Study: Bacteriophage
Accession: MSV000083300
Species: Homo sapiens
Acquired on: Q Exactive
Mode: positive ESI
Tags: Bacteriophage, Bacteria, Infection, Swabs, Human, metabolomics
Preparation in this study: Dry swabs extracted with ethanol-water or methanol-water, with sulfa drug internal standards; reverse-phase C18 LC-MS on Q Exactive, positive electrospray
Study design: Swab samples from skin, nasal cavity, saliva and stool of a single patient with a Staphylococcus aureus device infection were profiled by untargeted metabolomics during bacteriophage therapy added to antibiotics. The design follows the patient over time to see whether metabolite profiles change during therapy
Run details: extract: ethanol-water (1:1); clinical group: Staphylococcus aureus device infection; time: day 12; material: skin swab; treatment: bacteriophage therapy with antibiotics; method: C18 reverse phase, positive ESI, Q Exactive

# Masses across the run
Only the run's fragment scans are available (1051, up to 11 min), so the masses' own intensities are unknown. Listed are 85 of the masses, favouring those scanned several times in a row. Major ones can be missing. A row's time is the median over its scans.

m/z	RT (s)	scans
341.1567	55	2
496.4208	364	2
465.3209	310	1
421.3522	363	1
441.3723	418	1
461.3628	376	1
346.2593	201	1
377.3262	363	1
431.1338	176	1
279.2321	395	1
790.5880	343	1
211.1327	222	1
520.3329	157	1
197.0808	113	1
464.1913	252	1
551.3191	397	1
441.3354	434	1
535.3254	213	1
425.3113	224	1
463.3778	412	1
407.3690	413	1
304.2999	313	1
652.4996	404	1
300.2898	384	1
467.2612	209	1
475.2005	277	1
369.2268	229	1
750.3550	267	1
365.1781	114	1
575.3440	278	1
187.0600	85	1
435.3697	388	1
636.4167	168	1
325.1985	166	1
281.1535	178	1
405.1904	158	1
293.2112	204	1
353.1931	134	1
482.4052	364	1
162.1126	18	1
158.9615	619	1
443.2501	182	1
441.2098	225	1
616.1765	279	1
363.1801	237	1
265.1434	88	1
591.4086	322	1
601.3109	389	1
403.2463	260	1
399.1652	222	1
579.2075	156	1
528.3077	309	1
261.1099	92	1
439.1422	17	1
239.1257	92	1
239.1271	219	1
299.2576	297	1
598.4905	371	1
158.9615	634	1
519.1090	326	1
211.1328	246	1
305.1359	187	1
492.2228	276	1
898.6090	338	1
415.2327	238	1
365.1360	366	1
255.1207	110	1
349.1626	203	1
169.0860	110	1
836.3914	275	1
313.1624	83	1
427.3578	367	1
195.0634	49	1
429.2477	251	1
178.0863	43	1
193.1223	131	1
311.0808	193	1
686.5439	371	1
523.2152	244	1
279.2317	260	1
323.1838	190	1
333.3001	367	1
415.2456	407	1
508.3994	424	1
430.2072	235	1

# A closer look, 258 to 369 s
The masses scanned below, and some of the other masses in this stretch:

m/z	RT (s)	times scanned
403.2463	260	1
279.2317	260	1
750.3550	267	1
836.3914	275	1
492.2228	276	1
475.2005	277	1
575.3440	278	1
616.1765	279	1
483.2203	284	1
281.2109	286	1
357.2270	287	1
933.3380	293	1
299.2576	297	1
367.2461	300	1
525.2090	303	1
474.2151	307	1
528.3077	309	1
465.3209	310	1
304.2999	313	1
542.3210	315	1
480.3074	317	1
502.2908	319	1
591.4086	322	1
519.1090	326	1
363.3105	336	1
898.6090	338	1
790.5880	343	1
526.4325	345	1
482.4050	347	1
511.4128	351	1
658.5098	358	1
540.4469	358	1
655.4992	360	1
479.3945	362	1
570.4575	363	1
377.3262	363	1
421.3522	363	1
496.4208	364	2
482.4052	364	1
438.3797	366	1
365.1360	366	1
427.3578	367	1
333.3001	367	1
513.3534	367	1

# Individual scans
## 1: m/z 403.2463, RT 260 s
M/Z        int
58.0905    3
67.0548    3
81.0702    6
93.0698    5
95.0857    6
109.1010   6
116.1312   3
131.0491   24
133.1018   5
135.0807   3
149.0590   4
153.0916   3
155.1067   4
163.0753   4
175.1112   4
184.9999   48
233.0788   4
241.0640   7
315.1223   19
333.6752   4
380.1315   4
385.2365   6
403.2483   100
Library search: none. No confident formula. Neutral losses: H2O to 385.2365. Fragments with one fitting formula: 155.1067 C9H15O2+, 153.0916 C9H13O2+, 135.0807 C9H11O+, 133.1018 C10H13+, 109.1010 C8H13+, 95.0857 C7H11+, 93.0698 C7H9+, 81.0702 C6H9+, 67.0548 C5H7+.

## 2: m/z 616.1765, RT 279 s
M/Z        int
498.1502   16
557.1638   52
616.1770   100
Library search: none. Tentative formulas, best first: C24H36NNaO14P+, score 0.19.

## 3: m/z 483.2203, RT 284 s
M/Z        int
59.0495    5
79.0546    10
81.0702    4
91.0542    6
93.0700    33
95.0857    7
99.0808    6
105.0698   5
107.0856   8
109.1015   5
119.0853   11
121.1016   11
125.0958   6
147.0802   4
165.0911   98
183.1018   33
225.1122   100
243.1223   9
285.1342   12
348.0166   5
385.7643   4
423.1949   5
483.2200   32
Best ion formula, uncertain: C22H36NaO10+. Another ion of the same compound would help confirm this. (p = 0.58).
Fragment ions: 59.0495 C3H7O+; 79.0546 C6H7+; 81.0702 C6H9+; 91.0542 C7H7+; 93.0700 C7H9+; 95.0857 C7H11+; 99.0808 C6H11O+; 105.0698 C8H9+; 107.0856 C8H11+; 109.1015 C8H13+; 119.0853 C9H11+; 121.1016 C9H13+; 125.0958 C8H13O+; 147.0802 C10H11O+; 165.0911 C10H13O2+; 183.1018 C10H15O3+; 225.1122 C12H17O4+; 243.1223 C12H19O5+; 285.1342 C14H21O6+; 483.2200 precursor

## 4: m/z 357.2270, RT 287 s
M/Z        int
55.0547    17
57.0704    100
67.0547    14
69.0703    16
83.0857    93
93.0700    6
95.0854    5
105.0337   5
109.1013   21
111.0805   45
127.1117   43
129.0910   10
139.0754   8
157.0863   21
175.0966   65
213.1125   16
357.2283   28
Best ion formula, uncertain: C19H33O6+. (p = 0.69).
Fragment ions: 55.0547 C4H7+; 57.0704 C4H9+; 67.0547 C5H7+; 69.0703 C5H9+; 83.0857 C6H11+; 93.0700 C7H9+; 95.0854 C7H11+; 105.0337 C7H5O+; 109.1013 C8H13+; 111.0805 C7H11O+; 127.1117 C8H15O+; 129.0910 C7H13O2+; 139.0754 C8H11O2+; 157.0863 C8H13O3+; 175.0966 C8H15O4+; 213.1125 C11H17O4+; 357.2283 precursor

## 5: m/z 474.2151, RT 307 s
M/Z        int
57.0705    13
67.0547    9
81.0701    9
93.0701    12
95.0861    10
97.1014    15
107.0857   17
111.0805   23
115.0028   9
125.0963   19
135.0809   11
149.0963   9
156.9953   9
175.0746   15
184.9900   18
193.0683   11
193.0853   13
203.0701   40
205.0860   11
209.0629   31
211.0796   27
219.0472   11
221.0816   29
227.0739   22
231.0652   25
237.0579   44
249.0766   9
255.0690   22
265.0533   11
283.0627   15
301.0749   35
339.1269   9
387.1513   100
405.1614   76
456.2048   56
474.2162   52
Level 4: C22H36NO8S+.
Fragment ions: 57.0705 C4H9+; 67.0547 C5H7+; 81.0701 C6H9+; 93.0701 C7H9+; 95.0861 C7H11+; 97.1014 C7H13+; 107.0857 C8H11+; 111.0805 C7H11O+; 115.0028 C4H3O4+; 125.0963 C8H13O+; 135.0809 C9H11O+; 149.0963 C10H13O+; 156.9953 C6H5O3S+; 175.0746 C11H11O2+; 184.9900 C7H5O4S+; 193.0683 C11H13OS+; 193.0853 C11H13O3+; 203.0701 C12H11O3+; 205.0860 C12H13O3+; 209.0629 C11H13O2S+; 211.0796 C11H15O2S+; 219.0472 C12H11O2S+; 221.0816 C12H13O4+; 227.0739 C11H15O3S+; 231.0652 C13H11O4+; 237.0579 C12H13O3S+; 249.0766 C13H13O5+; 255.0690 C12H15O4S+; 283.0627 C13H15O5S+; 301.0749 C13H17O6S+; 339.1269 C17H23O5S+; 387.1513 C21H25NO4S+•; 405.1614 C21H27NO5S+•; 456.2048 C22H34NO7S+; 474.2162 precursor

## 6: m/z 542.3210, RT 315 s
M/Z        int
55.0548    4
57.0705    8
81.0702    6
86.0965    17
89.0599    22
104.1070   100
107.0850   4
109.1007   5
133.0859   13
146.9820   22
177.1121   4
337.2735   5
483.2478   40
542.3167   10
C26H50NNaO7P+; most likely C26H50NO7P as [M+Na]+. No structure assigned. (p = 0.96).
Fragment ions: 55.0548 C4H7+; 57.0705 C4H9+; 81.0702 C6H9+; 86.0965 C5H12N+; 104.1070 C5H14NO+; 107.0850 C8H11+; 109.1007 C8H13+; 146.9820 C2H5NaO4P+; 337.2735 C21H37O3+; 483.2478 C23H41NaO7P+; 542.3167 precursor

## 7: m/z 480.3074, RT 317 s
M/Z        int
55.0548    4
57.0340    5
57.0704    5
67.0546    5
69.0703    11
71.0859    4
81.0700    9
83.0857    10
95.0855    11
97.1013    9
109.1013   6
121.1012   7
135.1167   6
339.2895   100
Fragments are those of a lysophosphatidylethanolamine. Mass fits LPE 18:1, C23H46NO7P, as [M+H]+. Double-bond position and branching are not determined.
Fragment ions: 55.0548 C4H7+; 57.0340 C3H5O+; 57.0704 C4H9+; 67.0546 C5H7+; 69.0703 C5H9+; 71.0859 C5H11+; 81.0700 C6H9+; 83.0857 C6H11+; 95.0855 C7H11+; 97.1013 C7H13+; 109.1013 C8H13+; 121.1012 C9H13+; 135.1167 C10H15+; 339.2895 C21H39O3+

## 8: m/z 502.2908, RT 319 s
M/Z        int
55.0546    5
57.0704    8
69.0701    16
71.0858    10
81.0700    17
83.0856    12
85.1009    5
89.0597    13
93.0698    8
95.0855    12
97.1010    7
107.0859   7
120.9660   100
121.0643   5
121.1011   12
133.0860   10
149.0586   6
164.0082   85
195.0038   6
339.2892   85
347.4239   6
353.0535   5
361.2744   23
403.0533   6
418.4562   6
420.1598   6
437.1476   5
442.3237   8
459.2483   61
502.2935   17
Comes out with scan 7, and together they fit one molecule, C23H46NO7P, as [M+H]+ there and [M+Na]+ here. The ion is then C23H46NNaO7P+.
Fragment ions: 55.0546 C4H7+; 57.0704 C4H9+; 69.0701 C5H9+; 71.0858 C5H11+; 81.0700 C6H9+; 83.0856 C6H11+; 85.1009 C6H13+; 89.0597 C4H9O2+; 93.0698 C7H9+; 95.0855 C7H11+; 97.1010 C7H13+; 107.0859 C8H11+; 121.0643 C8H9O+; 121.1011 C9H13+; 133.0860 C6H13O3+; 164.0082 C2H8NNaO4P+; 195.0038 C3H9NaO6P+; 339.2892 C21H39O3+; 459.2483 C21H41NaO7P+; 502.2935 precursor

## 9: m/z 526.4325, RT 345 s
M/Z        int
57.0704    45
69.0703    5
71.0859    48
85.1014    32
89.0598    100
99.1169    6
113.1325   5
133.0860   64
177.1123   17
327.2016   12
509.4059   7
Tentatively CCCCCCCCCCCCCOCCOCCOCCOCCOCCOCCOCCO or a related isomer (C27H56O8, [M+NH4]+). (p = 0.69).
Fragment ions: 57.0704 C4H9+; 69.0703 C5H9+; 71.0859 C5H11+; 85.1014 C6H13+; 99.1169 C7H15+; 113.1325 C8H17+; 327.2016 C14H31O8+; 509.4059 C27H57O8+

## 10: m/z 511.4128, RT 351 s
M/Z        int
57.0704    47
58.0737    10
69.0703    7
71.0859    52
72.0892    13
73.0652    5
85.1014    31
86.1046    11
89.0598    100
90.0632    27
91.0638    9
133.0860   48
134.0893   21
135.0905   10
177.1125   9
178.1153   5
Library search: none. No confident formula. Fragments with one fitting formula: 133.0860 C6H13O3+, 89.0598 C4H9O2+, 85.1014 C6H13+, 73.0652 C4H9O+, 71.0859 C5H11+, 69.0703 C5H9+, 57.0704 C4H9+.

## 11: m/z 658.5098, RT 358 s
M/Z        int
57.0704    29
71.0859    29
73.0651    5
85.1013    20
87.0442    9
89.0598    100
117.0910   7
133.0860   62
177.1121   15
Tentatively C13-Alcohol-10-ethoxylate, CCCCCCCCCCCCCOCCOCCOCCOCCOCCOCCOCCOCCOCCOCCO or a related isomer (C33H68O11, [M+NH4]+). (p = 0.53).
Fragment ions: 57.0704 C4H9+; 71.0859 C5H11+; 73.0651 C4H9O+; 85.1013 C6H13+; 87.0442 C4H7O2+; 89.0598 C4H9O2+; 117.0910 C6H13O2+; 133.0860 C6H13O3+; 177.1121 C8H17O4+
Candidates for C33H68O11 [M+NH4]+, with the chance of each: C13-Alcohol-10-ethoxylate, CCCCCCCCCCCCCOCCOCCOCCOCCOCCOCCOCCOCCOCCOCCO (38%); CC(C)CCCCCCCCCCOCCOCCOCCOCCOCCOCCOCCOCCOCCOCCO (4%); not listed (58%)

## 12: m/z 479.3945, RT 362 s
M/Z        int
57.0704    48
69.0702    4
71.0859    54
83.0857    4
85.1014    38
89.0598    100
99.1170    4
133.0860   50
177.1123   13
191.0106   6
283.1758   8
Tentatively 3,6,9,12,15,18-Hexaoxadotriacontan-1-ol, CCCCCCCCCCCCCCOCCOCCOCCOCCOCCOCCO or a related isomer (C26H54O7, [M+H]+). (p = 0.67).
Fragment ions: 57.0704 C4H9+; 69.0702 C5H9+; 71.0859 C5H11+; 83.0857 C6H11+; 85.1014 C6H13+; 99.1170 C7H15+; 283.1758 C12H27O7+

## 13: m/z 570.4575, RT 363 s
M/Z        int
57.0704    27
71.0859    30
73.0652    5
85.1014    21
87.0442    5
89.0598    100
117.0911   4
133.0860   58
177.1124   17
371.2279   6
Tentatively CCCCCCCCCCCCCOCCOCCOCCOCCOCCOCCOCCOCCO or a related isomer (C29H60O9, [M+NH4]+). (p = 0.52).
Fragment ions: 57.0704 C4H9+; 71.0859 C5H11+; 73.0652 C4H9O+; 85.1014 C6H13+; 87.0442 C4H7O2+; 89.0598 C4H9O2+; 117.0911 C6H13O2+; 133.0860 C6H13O3+; 177.1124 C8H17O4+; 371.2279 C16H35O9+
Candidates for C29H60O9 [M+NH4]+, with the chance of each: CCCCCCCCCCCCCOCCOCCOCCOCCOCCOCCOCCOCCO (41%); CC(C)CCCCCCCCCCOCCOCCOCCOCCOCCOCCOCCOCCO (10%); not listed (49%)

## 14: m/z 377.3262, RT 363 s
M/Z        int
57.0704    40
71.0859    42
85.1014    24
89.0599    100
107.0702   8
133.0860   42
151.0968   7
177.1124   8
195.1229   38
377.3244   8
Tentatively 2-[2-[2-(2-tridecoxyethoxy)ethoxy]ethoxy]ethanol, CCCCCCCCCCCCCOCCOCCOCCOCCO or a related isomer (C21H44O5, [M+H]+). (p = 0.58).
Fragment ions: 57.0704 C4H9+; 71.0859 C5H11+; 85.1014 C6H13+; 107.0702 C4H11O3+; 151.0968 C6H15O4+; 195.1229 C8H19O5+; 377.3244 precursor

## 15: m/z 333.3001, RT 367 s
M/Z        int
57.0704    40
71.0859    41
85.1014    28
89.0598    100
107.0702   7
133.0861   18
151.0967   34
Tentatively 2-[2-(2-tridecoxyethoxy)ethoxy]ethanol, CCCCCCCCCCCCCOCCOCCOCCO or a related isomer (C19H40O4, [M+H]+). (p = 0.64).
Fragment ions: 57.0704 C4H9+; 71.0859 C5H11+; 85.1014 C6H13+; 107.0702 C4H11O3+; 151.0967 C6H15O4+

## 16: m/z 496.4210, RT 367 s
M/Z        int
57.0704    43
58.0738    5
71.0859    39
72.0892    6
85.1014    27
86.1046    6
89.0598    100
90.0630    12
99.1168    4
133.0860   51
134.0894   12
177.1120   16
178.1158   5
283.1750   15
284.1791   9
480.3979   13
Elutes with scan 12, and the two masses fit one molecule, C26H54O7, as [M+H]+ there and [M+NH4]+ here. Tentatively 3,6,9,12,15,18-Hexaoxadotriacontan-1-ol, CCCCCCCCCCCCCCOCCOCCOCCOCCOCCOCCO or a related isomer (C26H54O7, [M+NH4]+). (p = 0.56). Class: Organooxygen compounds.
Fragment ions: 57.0704 C4H9+; 71.0859 C5H11+; 85.1014 C6H13+; 99.1168 C7H15+; 283.1750 C12H27O7+

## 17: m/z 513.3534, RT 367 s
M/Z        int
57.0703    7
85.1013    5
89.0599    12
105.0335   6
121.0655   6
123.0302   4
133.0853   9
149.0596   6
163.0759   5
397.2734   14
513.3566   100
Best ion formula, uncertain: C30H50NaO5+. This scan alone may not settle the call. (p = 0.58).
Fragment ions: 57.0703 C4H9+; 85.1013 C6H13+; 105.0335 C7H5O+; 121.0655 C8H9O+; 149.0596 C9H9O2+; 163.0759 C10H11O2+; 513.3566 precursor

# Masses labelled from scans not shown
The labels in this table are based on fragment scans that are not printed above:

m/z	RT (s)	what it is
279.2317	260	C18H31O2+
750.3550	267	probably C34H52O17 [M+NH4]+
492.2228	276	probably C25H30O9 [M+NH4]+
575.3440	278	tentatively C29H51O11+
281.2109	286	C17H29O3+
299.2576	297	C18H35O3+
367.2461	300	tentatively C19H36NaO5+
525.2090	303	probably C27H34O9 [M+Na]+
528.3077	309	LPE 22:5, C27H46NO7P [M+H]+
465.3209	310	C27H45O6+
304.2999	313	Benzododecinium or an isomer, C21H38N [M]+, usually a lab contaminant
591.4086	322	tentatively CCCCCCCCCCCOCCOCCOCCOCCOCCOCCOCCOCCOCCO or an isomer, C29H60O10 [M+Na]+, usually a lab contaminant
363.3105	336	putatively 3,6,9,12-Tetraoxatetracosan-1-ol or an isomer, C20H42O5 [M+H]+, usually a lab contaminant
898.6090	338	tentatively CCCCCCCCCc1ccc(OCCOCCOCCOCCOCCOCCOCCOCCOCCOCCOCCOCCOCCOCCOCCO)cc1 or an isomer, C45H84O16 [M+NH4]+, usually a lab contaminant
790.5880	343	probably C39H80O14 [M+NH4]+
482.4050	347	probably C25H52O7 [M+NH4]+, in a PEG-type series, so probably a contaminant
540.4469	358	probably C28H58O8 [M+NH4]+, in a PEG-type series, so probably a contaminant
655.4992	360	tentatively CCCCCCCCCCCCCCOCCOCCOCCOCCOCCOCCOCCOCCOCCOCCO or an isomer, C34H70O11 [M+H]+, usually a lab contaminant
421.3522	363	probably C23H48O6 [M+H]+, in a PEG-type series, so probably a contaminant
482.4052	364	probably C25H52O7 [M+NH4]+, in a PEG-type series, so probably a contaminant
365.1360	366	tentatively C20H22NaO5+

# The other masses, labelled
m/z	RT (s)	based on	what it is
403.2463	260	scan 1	not assigned
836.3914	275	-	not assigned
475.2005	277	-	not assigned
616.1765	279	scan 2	not assigned
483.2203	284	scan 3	tentatively C22H36NaO10+
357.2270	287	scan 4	tentatively C19H33O6+
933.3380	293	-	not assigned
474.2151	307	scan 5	C22H36NO8S+
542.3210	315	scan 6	probably C26H50NO7P [M+Na]+
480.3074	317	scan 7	LPE 18:1, C23H46NO7P [M+H]+
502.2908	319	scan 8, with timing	probably [M+Na]+ of the molecule that gives 480.3074 (LPE 18:1)
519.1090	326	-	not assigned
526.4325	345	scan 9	tentatively CCCCCCCCCCCCCOCCOCCOCCOCCOCCOCCOCCO or an isomer, C27H56O8 [M+NH4]+, usually a lab contaminant
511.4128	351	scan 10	not assigned
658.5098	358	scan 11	tentatively C13-Alcohol-10-ethoxylate or an isomer, C33H68O11 [M+NH4]+, usually a lab contaminant
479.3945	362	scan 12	tentatively 3,6,9,12,15,18-Hexaoxadotriacontan-1-ol or an isomer, C26H54O7 [M+H]+, usually a lab contaminant
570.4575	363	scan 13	tentatively CCCCCCCCCCCCCOCCOCCOCCOCCOCCOCCOCCOCCO or an isomer, C29H60O9 [M+NH4]+, usually a lab contaminant
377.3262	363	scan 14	tentatively 2-[2-[2-(2-tridecoxyethoxy)ethoxy]ethoxy]ethanol or an isomer, C21H44O5 [M+H]+, usually a lab contaminant
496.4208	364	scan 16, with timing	probably [M+NH4]+ of the molecule that gives 479.3945 (tentatively 3,6,9,12,15,18-Hexaoxadotriacontan-1-ol or an isomer), usually a lab contaminant
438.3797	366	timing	probably [M+NH4]+ of the molecule that gives 421.3522 (C23H48O6), in a PEG-type series, so probably a contaminant
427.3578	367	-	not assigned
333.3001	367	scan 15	tentatively 2-[2-(2-tridecoxyethoxy)ethoxy]ethanol or an isomer, C19H40O4 [M+H]+, usually a lab contaminant
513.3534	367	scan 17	tentatively C30H50NaO5+

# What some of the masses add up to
- At 317 s, 2 masses probably come from one molecule, LPE 18:1 (C23H46NO7P): 480.3074 [M+H]+ and 502.2908 [M+Na]+.
- At 362 s, 2 masses probably come from one molecule, tentatively 3,6,9,12,15,18-Hexaoxadotriacontan-1-ol or an isomer (C26H54O7), usually a lab contaminant: 479.3945 [M+H]+ and 496.4208 [M+NH4]+.
- At 363 s, 2 masses probably come from one molecule, C23H48O6, in a PEG-type series, so probably a contaminant: 421.3522 [M+H]+ and 438.3797 [M+NH4]+.